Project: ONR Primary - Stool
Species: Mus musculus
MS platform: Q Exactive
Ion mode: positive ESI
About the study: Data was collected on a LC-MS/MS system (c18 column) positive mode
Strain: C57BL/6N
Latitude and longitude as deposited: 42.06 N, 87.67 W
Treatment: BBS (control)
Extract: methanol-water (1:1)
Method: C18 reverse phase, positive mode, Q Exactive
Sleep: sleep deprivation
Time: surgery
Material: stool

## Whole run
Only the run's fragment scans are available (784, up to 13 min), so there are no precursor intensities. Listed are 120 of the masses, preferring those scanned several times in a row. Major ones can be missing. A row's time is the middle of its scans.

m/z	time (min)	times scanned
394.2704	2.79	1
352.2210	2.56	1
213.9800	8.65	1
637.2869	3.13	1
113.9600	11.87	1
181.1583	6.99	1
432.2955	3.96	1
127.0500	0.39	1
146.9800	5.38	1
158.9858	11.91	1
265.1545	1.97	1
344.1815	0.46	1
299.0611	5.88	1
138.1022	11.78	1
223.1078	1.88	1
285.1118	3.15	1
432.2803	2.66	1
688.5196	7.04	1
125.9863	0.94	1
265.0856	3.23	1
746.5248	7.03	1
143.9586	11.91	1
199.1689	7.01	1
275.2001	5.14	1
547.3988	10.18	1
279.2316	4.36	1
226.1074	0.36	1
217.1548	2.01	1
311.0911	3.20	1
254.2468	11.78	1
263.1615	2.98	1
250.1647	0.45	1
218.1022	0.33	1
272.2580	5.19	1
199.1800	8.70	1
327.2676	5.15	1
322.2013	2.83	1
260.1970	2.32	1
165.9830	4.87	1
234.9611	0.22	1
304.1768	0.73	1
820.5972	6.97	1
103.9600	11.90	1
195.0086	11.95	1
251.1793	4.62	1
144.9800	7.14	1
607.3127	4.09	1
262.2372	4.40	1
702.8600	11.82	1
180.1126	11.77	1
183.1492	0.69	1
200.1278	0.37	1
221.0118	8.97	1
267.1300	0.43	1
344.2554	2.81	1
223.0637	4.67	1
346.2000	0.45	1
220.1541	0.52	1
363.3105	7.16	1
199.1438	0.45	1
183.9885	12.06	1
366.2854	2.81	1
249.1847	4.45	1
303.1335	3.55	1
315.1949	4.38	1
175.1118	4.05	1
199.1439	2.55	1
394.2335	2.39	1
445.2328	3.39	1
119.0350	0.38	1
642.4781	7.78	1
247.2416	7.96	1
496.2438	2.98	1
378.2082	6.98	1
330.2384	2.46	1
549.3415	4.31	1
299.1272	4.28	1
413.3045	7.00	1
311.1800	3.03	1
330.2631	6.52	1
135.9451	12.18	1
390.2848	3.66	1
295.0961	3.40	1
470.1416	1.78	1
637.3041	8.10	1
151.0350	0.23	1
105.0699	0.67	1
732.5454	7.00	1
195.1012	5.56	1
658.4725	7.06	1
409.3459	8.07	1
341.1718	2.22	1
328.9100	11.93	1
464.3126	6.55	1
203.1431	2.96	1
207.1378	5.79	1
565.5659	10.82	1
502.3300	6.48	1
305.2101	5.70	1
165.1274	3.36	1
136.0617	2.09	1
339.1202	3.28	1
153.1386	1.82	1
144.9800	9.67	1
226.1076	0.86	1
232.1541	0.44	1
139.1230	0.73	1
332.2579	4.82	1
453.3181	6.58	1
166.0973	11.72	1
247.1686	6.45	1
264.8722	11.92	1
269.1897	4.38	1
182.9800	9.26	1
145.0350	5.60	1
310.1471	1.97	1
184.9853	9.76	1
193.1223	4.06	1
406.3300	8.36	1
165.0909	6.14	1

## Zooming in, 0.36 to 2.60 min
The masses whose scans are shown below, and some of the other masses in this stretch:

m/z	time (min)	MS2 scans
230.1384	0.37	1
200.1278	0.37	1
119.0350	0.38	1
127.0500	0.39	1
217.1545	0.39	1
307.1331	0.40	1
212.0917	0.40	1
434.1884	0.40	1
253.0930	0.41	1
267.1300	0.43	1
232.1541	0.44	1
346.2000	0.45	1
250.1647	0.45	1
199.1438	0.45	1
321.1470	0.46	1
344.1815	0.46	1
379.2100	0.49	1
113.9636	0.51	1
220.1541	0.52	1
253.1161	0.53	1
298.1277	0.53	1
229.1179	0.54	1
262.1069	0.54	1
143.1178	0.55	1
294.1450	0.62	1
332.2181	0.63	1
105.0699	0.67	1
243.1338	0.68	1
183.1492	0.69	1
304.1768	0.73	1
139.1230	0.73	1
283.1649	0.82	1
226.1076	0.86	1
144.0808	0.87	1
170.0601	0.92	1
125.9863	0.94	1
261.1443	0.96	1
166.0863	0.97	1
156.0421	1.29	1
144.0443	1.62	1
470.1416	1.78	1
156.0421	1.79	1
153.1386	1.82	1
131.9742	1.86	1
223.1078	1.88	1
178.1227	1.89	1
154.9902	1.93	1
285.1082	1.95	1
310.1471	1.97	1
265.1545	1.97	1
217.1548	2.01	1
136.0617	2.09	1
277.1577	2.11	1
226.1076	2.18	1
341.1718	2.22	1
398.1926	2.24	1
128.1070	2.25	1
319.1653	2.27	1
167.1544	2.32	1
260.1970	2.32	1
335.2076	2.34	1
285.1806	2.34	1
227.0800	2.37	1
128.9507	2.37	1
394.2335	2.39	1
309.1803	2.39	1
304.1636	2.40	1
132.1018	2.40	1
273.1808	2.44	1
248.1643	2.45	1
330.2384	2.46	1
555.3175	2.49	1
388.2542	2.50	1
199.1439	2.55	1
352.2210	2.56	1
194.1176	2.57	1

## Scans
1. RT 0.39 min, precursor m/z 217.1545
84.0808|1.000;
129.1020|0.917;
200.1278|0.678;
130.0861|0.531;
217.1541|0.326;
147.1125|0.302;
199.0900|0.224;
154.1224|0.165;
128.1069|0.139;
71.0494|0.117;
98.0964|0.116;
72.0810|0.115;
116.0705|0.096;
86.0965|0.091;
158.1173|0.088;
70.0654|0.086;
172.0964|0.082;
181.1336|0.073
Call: [M+H]+ of C10H20N2O3; best candidate, uncertain: Lys-C4:0, CCCC(=O)NC(CCCCN)C(=O)O. Class: Carboxylic acids and derivatives.
Assigned peaks: 217.1541: C10H21N2O3+ precursor | 200.1278: C10H18NO3+ (loss of NH3) | 181.1336: C10H17N2O+ (loss of 2 H2O) | 172.0964: C8H14NO3+ (loss of C2H7N) | 158.1173: C8H16NO2+ (loss of C2H5NO) | 154.1224: C9H16NO+ (loss of CH5NO2) | 147.1125: C6H15N2O2+ (loss of C4H6O) | 130.0861: C6H12NO2+ (loss of C4H9NO) | 129.1020: C6H13N2O+ (loss of C4H8O2) | 128.1069: C7H14NO+ (loss of C3H7NO2) | 116.0705: C5H10NO2+ (loss of C5H11NO) | 98.0964: C6H12N+ (loss of C4H9NO3) | 86.0965: C5H12N+ (loss of C5H9NO3) | 84.0808: C5H10N+ (loss of C5H11NO3) | 72.0810: C4H10N+ (loss of C6H11NO3) | 71.0494: C4H7O+ (loss of C6H14N2O2) | 70.0654: C4H8N+ (loss of C6H13NO3)
Possible structures for C10H20N2O3 [M+H]+ (probability): Lys-C4:0, CCCC(=O)NC(CCCCN)C(=O)O: 0.55 | C4:0 N-Acyl Lysine, CCCC(=O)NCCCCC(N)C(=O)O: 0.04 | none of these: 0.41

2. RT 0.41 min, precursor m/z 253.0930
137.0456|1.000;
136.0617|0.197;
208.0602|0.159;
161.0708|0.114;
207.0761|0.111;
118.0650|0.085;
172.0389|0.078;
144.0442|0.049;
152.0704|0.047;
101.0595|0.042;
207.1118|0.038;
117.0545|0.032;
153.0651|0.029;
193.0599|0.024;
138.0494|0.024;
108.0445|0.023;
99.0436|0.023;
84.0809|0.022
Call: Ion C10H13N4O4+, likely [M+H]+ of C10H12N4O4; structure open. A better scan would help confirm this.
Assigned peaks: 161.0708: C9H9N2O+ (loss of CH4N2O3) | 152.0704: C8H10NO2+ (loss of C2H3N3O2) | 144.0442: C9H6NO+ (loss of CH7N3O3) | 137.0456: C5H5N4O+ (loss of C5H8O3) | 118.0650: C8H8N+ (loss of C2H5N3O4) | 101.0595: C5H9O2+ (loss of C5H4N4O2)
Possible structures for C10H12N4O4 [M+H]+ (probability): Deoxyinosine, O=c1[nH]cnc2c1ncn2C1CC(O)C(CO)O1: 0.15 | none of these: 0.85

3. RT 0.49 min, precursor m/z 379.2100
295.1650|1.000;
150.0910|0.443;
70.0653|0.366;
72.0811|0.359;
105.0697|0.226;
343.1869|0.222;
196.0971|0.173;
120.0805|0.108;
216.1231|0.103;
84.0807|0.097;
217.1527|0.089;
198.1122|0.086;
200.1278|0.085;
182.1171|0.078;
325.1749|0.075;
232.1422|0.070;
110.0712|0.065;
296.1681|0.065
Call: Low-mass fragments fit 150.0910 C9H12NO+, 120.0805 C8H10N+, 110.0712 C5H8N3+, 105.0697 C8H9+, 84.0807 C5H10N+, 72.0811 C4H10N+, 70.0653 C4H8N+. Commonly read as 70.0653 (proline immonium), though other structures fit.

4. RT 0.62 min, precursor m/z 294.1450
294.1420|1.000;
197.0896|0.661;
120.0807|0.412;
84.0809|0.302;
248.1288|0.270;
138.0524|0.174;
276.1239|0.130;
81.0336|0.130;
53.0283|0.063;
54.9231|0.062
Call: Low-mass fragments fit 120.0807 C8H10N+, 84.0809 C5H10N+, 81.0336 C5H5O+. Commonly read as 120.0807 (phenylalanine immonium), 84.0809 (lysine or pipecolate immonium), though other structures fit.

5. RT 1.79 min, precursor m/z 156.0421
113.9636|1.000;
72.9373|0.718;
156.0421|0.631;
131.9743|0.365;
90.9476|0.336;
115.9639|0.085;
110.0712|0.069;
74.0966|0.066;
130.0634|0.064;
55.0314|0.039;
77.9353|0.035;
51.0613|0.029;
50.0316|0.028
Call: No annotation.

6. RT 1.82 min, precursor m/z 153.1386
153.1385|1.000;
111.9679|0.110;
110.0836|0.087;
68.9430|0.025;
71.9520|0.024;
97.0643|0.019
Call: Tentative composition C9H17N2+.

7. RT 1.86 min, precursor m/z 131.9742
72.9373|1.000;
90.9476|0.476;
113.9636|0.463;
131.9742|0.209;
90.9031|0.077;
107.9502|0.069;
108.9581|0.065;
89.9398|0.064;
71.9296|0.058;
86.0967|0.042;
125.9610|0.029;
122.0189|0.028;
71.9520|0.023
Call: Reads as inorganic or metal-containing ion.

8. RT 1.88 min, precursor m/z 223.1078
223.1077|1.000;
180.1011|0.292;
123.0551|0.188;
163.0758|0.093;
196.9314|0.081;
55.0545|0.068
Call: Tentative composition C11H15N2O3+.
Assigned peaks: 223.1077: C11H15N2O3+ precursor | 180.1011: C10H14NO2+ (loss of HNCO) | 163.0758: C10H11O2+ (loss of CH4N2O) | 123.0551: C6H7N2O+ (loss of C5H8O2) | 55.0545: C4H7+ (loss of C7H8N2O3)
Possible structures for C11H14N2O3 [M+H]+ (probability): 5-[(E)-but-2-enyl]-5-prop-2-enyl-1,3-diazinane-2,4,6-trione, C=CCC1(CC=CC)C(=O)NC(=O)NC1=O: 0.24 | none of these: 0.76

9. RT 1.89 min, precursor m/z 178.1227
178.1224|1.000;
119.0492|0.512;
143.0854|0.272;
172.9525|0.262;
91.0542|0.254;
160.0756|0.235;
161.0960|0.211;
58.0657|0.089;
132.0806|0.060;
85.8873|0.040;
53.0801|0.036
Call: Ion C11H16NO+, likely [M+H]+ of C11H15NO; structure open. A better scan would help confirm this.
Assigned peaks: 178.1224: C11H16NO+ precursor | 161.0960: C11H13O+ (loss of NH3) | 143.0854: C11H11+ (loss of H2O + NH3) | 132.0806: C9H10N+ (loss of C2H6O) | 119.0492: C8H7O+ (loss of C3H9N) | 91.0542: C7H7+ (loss of C4H9NO) | 58.0657: C3H8N+ (loss of C8H8O)
Possible structures for C11H15NO [M+H]+ (probability): 2-butylbenzamide, CCCCc1ccccc1C(N)=O: 0.10 | Phenmetrazine, CC1NCCOC1c1ccccc1: 0.03 | none of these: 0.87

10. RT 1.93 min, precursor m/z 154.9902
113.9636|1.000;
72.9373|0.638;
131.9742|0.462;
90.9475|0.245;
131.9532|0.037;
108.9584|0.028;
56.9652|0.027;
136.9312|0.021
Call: Reads as inorganic or metal-containing ion.

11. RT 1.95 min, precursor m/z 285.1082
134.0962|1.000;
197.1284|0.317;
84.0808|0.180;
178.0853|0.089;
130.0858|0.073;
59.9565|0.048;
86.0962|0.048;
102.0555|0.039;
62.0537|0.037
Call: Candidate ion formulas, none certain: C12H17N2O6+ 0.77. Top candidate: [M+H]+ of C12H16N2O6. If C12H17N2O6+: fragment formulas: 197.1284 C10H17N2O2+, 178.0853 C10H12NO2+, 134.0962 C9H12N+, 130.0858 C6H12NO2+, 86.0962 C5H12N+, 84.0808 C5H10N+.

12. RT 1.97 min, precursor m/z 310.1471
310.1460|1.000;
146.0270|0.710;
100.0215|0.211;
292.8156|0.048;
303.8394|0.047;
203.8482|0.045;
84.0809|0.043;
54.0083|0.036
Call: Tentative composition C16H24NO3S+. A better scan would help confirm this.
Assigned peaks: 310.1460: C16H24NO3S+ precursor | 146.0270: C5H8NO2S+ (loss of C11H16O) | 100.0215: C4H6NS+ | 84.0809: C5H10N+

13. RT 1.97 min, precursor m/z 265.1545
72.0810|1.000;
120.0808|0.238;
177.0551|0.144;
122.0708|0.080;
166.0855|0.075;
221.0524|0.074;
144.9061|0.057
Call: Likely Valylphenylalanine, CC(C)C(N)C(=O)NC(Cc1ccccc1)C(=O)O or a close isomer (C14H20N2O3, [M+H]+). Class: Carboxylic acids and derivatives.
Assigned peaks: 177.0551: C10H9O3+ (loss of C4H12N2) | 166.0855: C9H12NO2+ (loss of C5H9NO) | 120.0808: C8H10N+ (loss of C6H11NO3) | 72.0810: C4H10N+ (loss of C10H11NO3)
Possible structures for C14H20N2O3 [M+H]+ (probability): Valylphenylalanine, CC(C)C(N)C(=O)NC(Cc1ccccc1)C(=O)O: 0.46 | none of these: 0.54

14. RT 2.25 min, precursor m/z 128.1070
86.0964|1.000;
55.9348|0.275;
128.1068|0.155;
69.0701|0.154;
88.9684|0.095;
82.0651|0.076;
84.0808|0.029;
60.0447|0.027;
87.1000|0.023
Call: Ion C7H14NO+, likely [M+H]+ of C7H13NO; structure open.
Assigned peaks: 128.1068: C7H14NO+ precursor | 86.0964: C5H12N+ (loss of C2H2O) | 82.0651: C5H8N+ (loss of C2H6O) | 69.0701: C5H9+ (loss of C2H5NO)
Possible structures for C7H13NO [M+H]+ (probability): 1-acetylpiperidine, CC(=O)N1CCCCC1: 0.42 | N-[(E)-pent-1-enyl]acetamide, CCCC=CNC(C)=O: 0.17 | N-[(E)-pent-2-en-2-yl]acetamide, CCC=C(C)NC(C)=O: 0.06 | N-[(E)-pent-2-en-3-yl]acetamide, CC=C(CC)NC(C)=O: 0.04 | none of these: 0.31

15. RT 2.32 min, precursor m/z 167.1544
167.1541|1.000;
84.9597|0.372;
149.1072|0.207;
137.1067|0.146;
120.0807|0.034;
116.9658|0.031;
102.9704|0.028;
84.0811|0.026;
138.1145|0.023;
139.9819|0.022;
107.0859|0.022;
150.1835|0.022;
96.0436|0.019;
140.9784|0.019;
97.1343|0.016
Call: Tentative composition C10H19N2+. Another ion of the same compound would help confirm this.

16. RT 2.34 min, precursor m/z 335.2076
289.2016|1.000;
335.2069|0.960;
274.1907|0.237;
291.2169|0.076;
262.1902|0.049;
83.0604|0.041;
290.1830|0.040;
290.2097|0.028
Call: Neutral losses: CH2O2 to 289.2016. Candidate ion formulas, none certain: C17H27N4O3+ 0.87. Top candidate: [M+H]+ of C17H26N4O3. If C17H27N4O3+: peaks explained: 291.2169 C16H27N4O+, 289.2016 C16H25N4O+, 274.1907 C16H24N3O+, 262.1902 C15H24N3O+, 83.0604 C4H7N2+.

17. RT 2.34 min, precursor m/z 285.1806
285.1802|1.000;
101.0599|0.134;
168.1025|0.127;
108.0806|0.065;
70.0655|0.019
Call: Tentative composition C14H25N2O4+. Another ion of the same compound would help confirm this.
Assigned peaks: 285.1802: C14H25N2O4+ precursor | 168.1025: C9H14NO2+ (loss of C5H11NO2) | 108.0806: C7H10N+ (loss of C7H15NO4) | 101.0599: C5H9O2+ (loss of C9H16N2O2) | 70.0655: C4H8N+

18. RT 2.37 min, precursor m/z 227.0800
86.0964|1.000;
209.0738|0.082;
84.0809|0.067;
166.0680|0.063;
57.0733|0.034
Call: Low-mass fragments fit 86.0964 C5H12N+, 84.0809 C5H10N+. Commonly read as 86.0964 (leucine or isoleucine immonium), though other structures fit.

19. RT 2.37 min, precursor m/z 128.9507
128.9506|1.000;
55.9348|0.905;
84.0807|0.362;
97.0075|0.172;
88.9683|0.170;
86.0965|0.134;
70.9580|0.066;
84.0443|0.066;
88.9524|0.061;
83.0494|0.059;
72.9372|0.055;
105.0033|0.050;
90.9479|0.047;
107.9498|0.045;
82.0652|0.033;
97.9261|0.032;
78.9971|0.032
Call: Reads as inorganic or metal-containing ion.

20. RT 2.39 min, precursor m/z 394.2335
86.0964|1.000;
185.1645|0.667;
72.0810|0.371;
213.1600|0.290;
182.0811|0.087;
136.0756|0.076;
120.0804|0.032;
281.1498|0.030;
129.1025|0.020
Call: [M+H]+ of C20H31N3O5; a weak lead is Leu-Val-Tyr, CC(C)CC(N)C(=O)NC(C(=O)NC(Cc1ccc(O)cc1)C(=O)O)C(C)C or something close to it. Class: Polypeptides.
Assigned peaks: 213.1600: C11H21N2O2+ (loss of C9H11NO3) | 185.1645: C10H21N2O+ | 182.0811: C9H12NO3+ | 136.0756: C8H10NO+ | 86.0964: C5H12N+ | 72.0810: C4H10N+
Possible structures for C20H31N3O5 [M+H]+ (probability): Leu-Val-Tyr, CC(C)CC(N)C(=O)NC(C(=O)NC(Cc1ccc(O)cc1)C(=O)O)C(C)C: 0.41 | Ile-Val-Tyr, CCC(C)C(N)C(=O)NC(C(=O)NC(Cc1ccc(O)cc1)C(=O)O)C(C)C: 0.12 | none of these: 0.47

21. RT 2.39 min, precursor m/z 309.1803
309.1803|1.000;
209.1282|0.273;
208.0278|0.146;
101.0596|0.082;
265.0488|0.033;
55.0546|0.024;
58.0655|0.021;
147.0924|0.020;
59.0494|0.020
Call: Tentative composition C16H25N2O4+.
Assigned peaks: 309.1803: C16H25N2O4+ precursor | 209.1282: C11H17N2O2+ (loss of C5H8O2) | 147.0924: C9H11N2+ (loss of C7H14O4) | 101.0596: C5H9O2+ | 59.0494: C3H7O+ | 58.0655: C3H8N+ | 55.0546: C4H7+

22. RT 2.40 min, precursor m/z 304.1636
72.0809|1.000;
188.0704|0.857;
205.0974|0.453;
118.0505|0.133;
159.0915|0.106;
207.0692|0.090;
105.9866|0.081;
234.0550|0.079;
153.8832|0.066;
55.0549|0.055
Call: Likely Val-trp, CC(C)C(N)C(=O)NC(Cc1c[nH]c2ccccc12)C(=O)O or a close isomer (C16H21N3O3, [M+H]+). Class: Carboxylic acids and derivatives.
Assigned peaks: 205.0974: C11H13N2O2+ (loss of C5H9NO) | 188.0704: C11H10NO2+ (loss of C5H12N2O) | 159.0915: C10H11N2+ (loss of C6H11NO3) | 118.0505: C4H8NO3+ (loss of C12H14N2) | 72.0809: C4H10N+ | 55.0549: C4H7+

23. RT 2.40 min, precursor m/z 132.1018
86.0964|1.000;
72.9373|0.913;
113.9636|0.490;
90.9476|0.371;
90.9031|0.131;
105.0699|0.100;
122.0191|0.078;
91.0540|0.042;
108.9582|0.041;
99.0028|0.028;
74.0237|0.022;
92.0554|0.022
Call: Ion C6H14NO2+, likely [M+H]+ of C6H13NO2; structure open. Some main peaks are unassigned, so the spectrum may be mixed.

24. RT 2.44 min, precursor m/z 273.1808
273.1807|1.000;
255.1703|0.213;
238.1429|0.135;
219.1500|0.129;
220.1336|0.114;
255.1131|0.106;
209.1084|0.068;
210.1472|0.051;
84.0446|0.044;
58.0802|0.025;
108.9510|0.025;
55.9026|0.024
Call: Tentative composition C13H25N2O4+.
Assigned peaks: 273.1807: C13H25N2O4+ precursor | 255.1703: C13H23N2O3+ (loss of H2O) | 238.1429: C13H20NO3+ (loss of H2O + NH3) | 220.1336: C13H18NO2+ (loss of 2 H2O + NH3) | 219.1500: C13H19N2O+ (loss of 3 H2O) | 84.0446: C4H6NO+ (loss of C9H19NO3)

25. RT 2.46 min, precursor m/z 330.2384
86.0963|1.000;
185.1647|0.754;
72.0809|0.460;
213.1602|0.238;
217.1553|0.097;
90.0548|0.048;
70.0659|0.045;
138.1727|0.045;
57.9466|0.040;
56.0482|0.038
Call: Ion C16H32N3O4+, likely [M+H]+ of C16H31N3O4; structure open.
Assigned peaks: 217.1553: C10H21N2O3+ (loss of C6H11NO) | 213.1602: C11H21N2O2+ (loss of C5H11NO2) | 185.1647: C10H21N2O+ (loss of C6H11NO3) | 90.0548: C3H8NO2+ | 86.0963: C5H12N+ | 72.0809: C4H10N+ | 70.0659: C4H8N+
Possible structures for C16H31N3O4 [M+H]+ (probability): Leu-Val-Val, CC(C)CC(N)C(=O)NC(C(=O)NC(C(=O)O)C(C)C)C(C)C: 0.11 | Ile-Val-Val, CCC(C)C(N)C(=O)NC(C(=O)NC(C(=O)O)C(C)C)C(C)C: 0.05 | Val-Ile-Val, CCC(C)C(NC(=O)C(N)C(C)C)C(=O)NC(C(=O)O)C(C)C: 0.05 | Val-Leu-Val, CC(C)CC(NC(=O)C(N)C(C)C)C(=O)NC(C(=O)O)C(C)C: 0.03 | none of these: 0.76

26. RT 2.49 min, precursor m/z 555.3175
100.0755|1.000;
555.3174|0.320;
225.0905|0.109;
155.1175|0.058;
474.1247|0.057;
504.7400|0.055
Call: Tentative composition C30H43N4O6+. A better scan would help confirm this.
Assigned peaks: 555.3174: C30H43N4O6+ precursor | 225.0905: C15H13O2+ | 155.1175: C8H15N2O+ | 100.0755: C5H10NO+

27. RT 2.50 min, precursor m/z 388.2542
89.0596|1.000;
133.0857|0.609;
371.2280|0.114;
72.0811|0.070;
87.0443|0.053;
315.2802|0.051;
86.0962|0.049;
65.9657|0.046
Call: [M+NH4]+ of C16H34O9, probably Octaethylene glycol, OCCOCCOCCOCCOCCOCCOCCOCCO. Class: Organooxygen compounds.
Assigned peaks: 371.2280: C16H35O9+ (loss of NH3) | 133.0857: C6H13O3+ (*CCOCCOCCO) | 89.0596: C4H9O2+ (*CCOCCO) | 87.0443: C4H7O2+
Possible structures for C16H34O9 [M+NH4]+ (probability): Octaethylene glycol, OCCOCCOCCOCCOCCOCCOCCOCCO: 0.89 | none of these: 0.11

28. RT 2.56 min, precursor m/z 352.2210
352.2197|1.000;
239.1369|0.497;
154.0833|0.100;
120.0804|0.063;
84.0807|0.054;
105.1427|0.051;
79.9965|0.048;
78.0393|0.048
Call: Tentative composition C16H31N3NaO4+.
Assigned peaks: 352.2197: C16H31N3NaO4+ precursor | 239.1369: C10H20N2NaO3+ (loss of C6H11NO) | 154.0833: C6H13NNaO2+ (loss of C10H18N2O2) | 120.0804: C8H10N+ | 84.0807: C5H10N+

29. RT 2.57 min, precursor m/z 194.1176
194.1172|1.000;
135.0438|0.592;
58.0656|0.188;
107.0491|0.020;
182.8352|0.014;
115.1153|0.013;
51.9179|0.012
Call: Ion C11H16NO2+, likely [M]+ of C11H16NO2; structure open.
Assigned peaks: 194.1172: C11H16NO2+ precursor | 135.0438: C8H7O2+ (loss of C3H9N) | 58.0656: C3H8N+ (loss of C8H8O2)
Possible structures for C11H16NO2 [M]+ (probability): (4-carboxyphenyl)methyl-trimethylazanium, C[N+](C)(C)Cc1ccc(C(=O)O)cc1: 0.50 | (3-carboxyphenyl)methyl-trimethylazanium, C[N+](C)(C)Cc1cccc(C(=O)O)c1: 0.06 | none of these: 0.44

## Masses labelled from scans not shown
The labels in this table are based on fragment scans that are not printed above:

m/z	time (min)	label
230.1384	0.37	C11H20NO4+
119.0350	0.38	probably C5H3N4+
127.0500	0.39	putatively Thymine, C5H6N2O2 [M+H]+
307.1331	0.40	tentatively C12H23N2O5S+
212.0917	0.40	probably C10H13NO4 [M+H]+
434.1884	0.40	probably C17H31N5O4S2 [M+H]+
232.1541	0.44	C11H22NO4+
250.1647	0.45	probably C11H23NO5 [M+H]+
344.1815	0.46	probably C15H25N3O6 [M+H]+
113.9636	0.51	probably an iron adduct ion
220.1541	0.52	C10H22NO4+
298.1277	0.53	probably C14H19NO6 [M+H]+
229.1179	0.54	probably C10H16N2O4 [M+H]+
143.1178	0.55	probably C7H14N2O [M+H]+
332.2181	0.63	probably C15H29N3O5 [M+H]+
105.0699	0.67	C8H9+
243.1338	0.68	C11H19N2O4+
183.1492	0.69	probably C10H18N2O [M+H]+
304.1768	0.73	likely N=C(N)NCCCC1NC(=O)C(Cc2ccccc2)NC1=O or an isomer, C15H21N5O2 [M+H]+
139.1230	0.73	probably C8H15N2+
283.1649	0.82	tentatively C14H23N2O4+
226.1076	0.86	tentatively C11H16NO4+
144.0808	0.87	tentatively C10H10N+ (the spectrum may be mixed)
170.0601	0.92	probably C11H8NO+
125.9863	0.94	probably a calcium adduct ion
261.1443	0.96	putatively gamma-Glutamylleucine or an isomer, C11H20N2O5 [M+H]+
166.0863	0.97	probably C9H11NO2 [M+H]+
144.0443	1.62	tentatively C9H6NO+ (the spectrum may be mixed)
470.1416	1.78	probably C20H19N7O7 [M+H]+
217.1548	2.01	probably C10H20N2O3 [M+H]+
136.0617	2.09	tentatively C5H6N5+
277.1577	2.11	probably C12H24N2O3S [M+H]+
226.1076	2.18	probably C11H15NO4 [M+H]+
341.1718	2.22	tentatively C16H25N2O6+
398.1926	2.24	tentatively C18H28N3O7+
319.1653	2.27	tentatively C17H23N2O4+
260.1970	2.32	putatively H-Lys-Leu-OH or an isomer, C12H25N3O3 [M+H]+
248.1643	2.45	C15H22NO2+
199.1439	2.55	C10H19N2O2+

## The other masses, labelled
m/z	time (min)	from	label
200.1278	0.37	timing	probably [M+H-NH3]+ of the molecule that gives 217.1545 (tentatively Lys-C4:0)
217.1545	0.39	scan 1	tentatively Lys-C4:0, C10H20N2O3 [M+H]+
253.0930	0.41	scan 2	probably C10H12N4O4 [M+H]+
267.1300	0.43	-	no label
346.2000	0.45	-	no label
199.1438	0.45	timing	probably [M+H-H2O]+ of the molecule that gives 217.1545 (tentatively Lys-C4:0)
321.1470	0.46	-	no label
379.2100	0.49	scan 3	no label
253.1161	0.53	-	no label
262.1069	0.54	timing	probably [M+H-2H2O]+ of the molecule that gives 298.1277 (C14H19NO6)
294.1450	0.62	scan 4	no label
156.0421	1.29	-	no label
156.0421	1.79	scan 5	no label
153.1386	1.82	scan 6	tentatively C9H17N2+
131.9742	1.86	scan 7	probably an inorganic or metal-containing ion
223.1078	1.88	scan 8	tentatively C11H15N2O3+
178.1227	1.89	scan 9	probably C11H15NO [M+H]+
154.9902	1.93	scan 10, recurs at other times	probably an inorganic or metal-containing ion (perhaps background, or a peak's tail)
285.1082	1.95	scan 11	no label
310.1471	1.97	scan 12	tentatively C16H24NO3S+
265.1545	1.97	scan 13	likely Valylphenylalanine or an isomer, C14H20N2O3 [M+H]+
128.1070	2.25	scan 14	probably C7H13NO [M+H]+
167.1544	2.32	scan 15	tentatively C10H19N2+
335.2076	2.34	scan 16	no label
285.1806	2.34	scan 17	tentatively C14H25N2O4+
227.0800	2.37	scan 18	no label
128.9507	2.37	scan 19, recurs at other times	probably an inorganic or metal-containing ion (perhaps background, or a peak's tail)
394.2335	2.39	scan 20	tentatively Leu-Val-Tyr or an isomer, C20H31N3O5 [M+H]+
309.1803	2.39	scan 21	tentatively C16H25N2O4+
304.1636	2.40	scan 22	likely Val-trp or an isomer, C16H21N3O3 [M+H]+
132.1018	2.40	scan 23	probably C6H13NO2 [M+H]+ (the spectrum may be mixed)
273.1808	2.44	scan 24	tentatively C13H25N2O4+
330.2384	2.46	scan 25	probably C16H31N3O4 [M+H]+
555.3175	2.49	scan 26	tentatively C30H43N4O6+
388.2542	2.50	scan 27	likely Octaethylene glycol, C16H34O9 [M+NH4]+, usually a lab contaminant
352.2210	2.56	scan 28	tentatively C16H31N3NaO4+
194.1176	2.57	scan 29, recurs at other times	probably C11H16NO2 [M]+ (perhaps background, or a peak's tail)

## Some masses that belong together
- At 0.39 min, 3 masses probably come from one molecule, tentatively Lys-C4:0 (C10H20N2O3): 217.1545 [M+H]+, 199.1438 [M+H-H2O]+ and 200.1278 [M+H-NH3]+.
- At 0.53 min, 2 masses probably come from one molecule, C14H19NO6: 298.1277 [M+H]+ and 262.1069 [M+H-2H2O]+.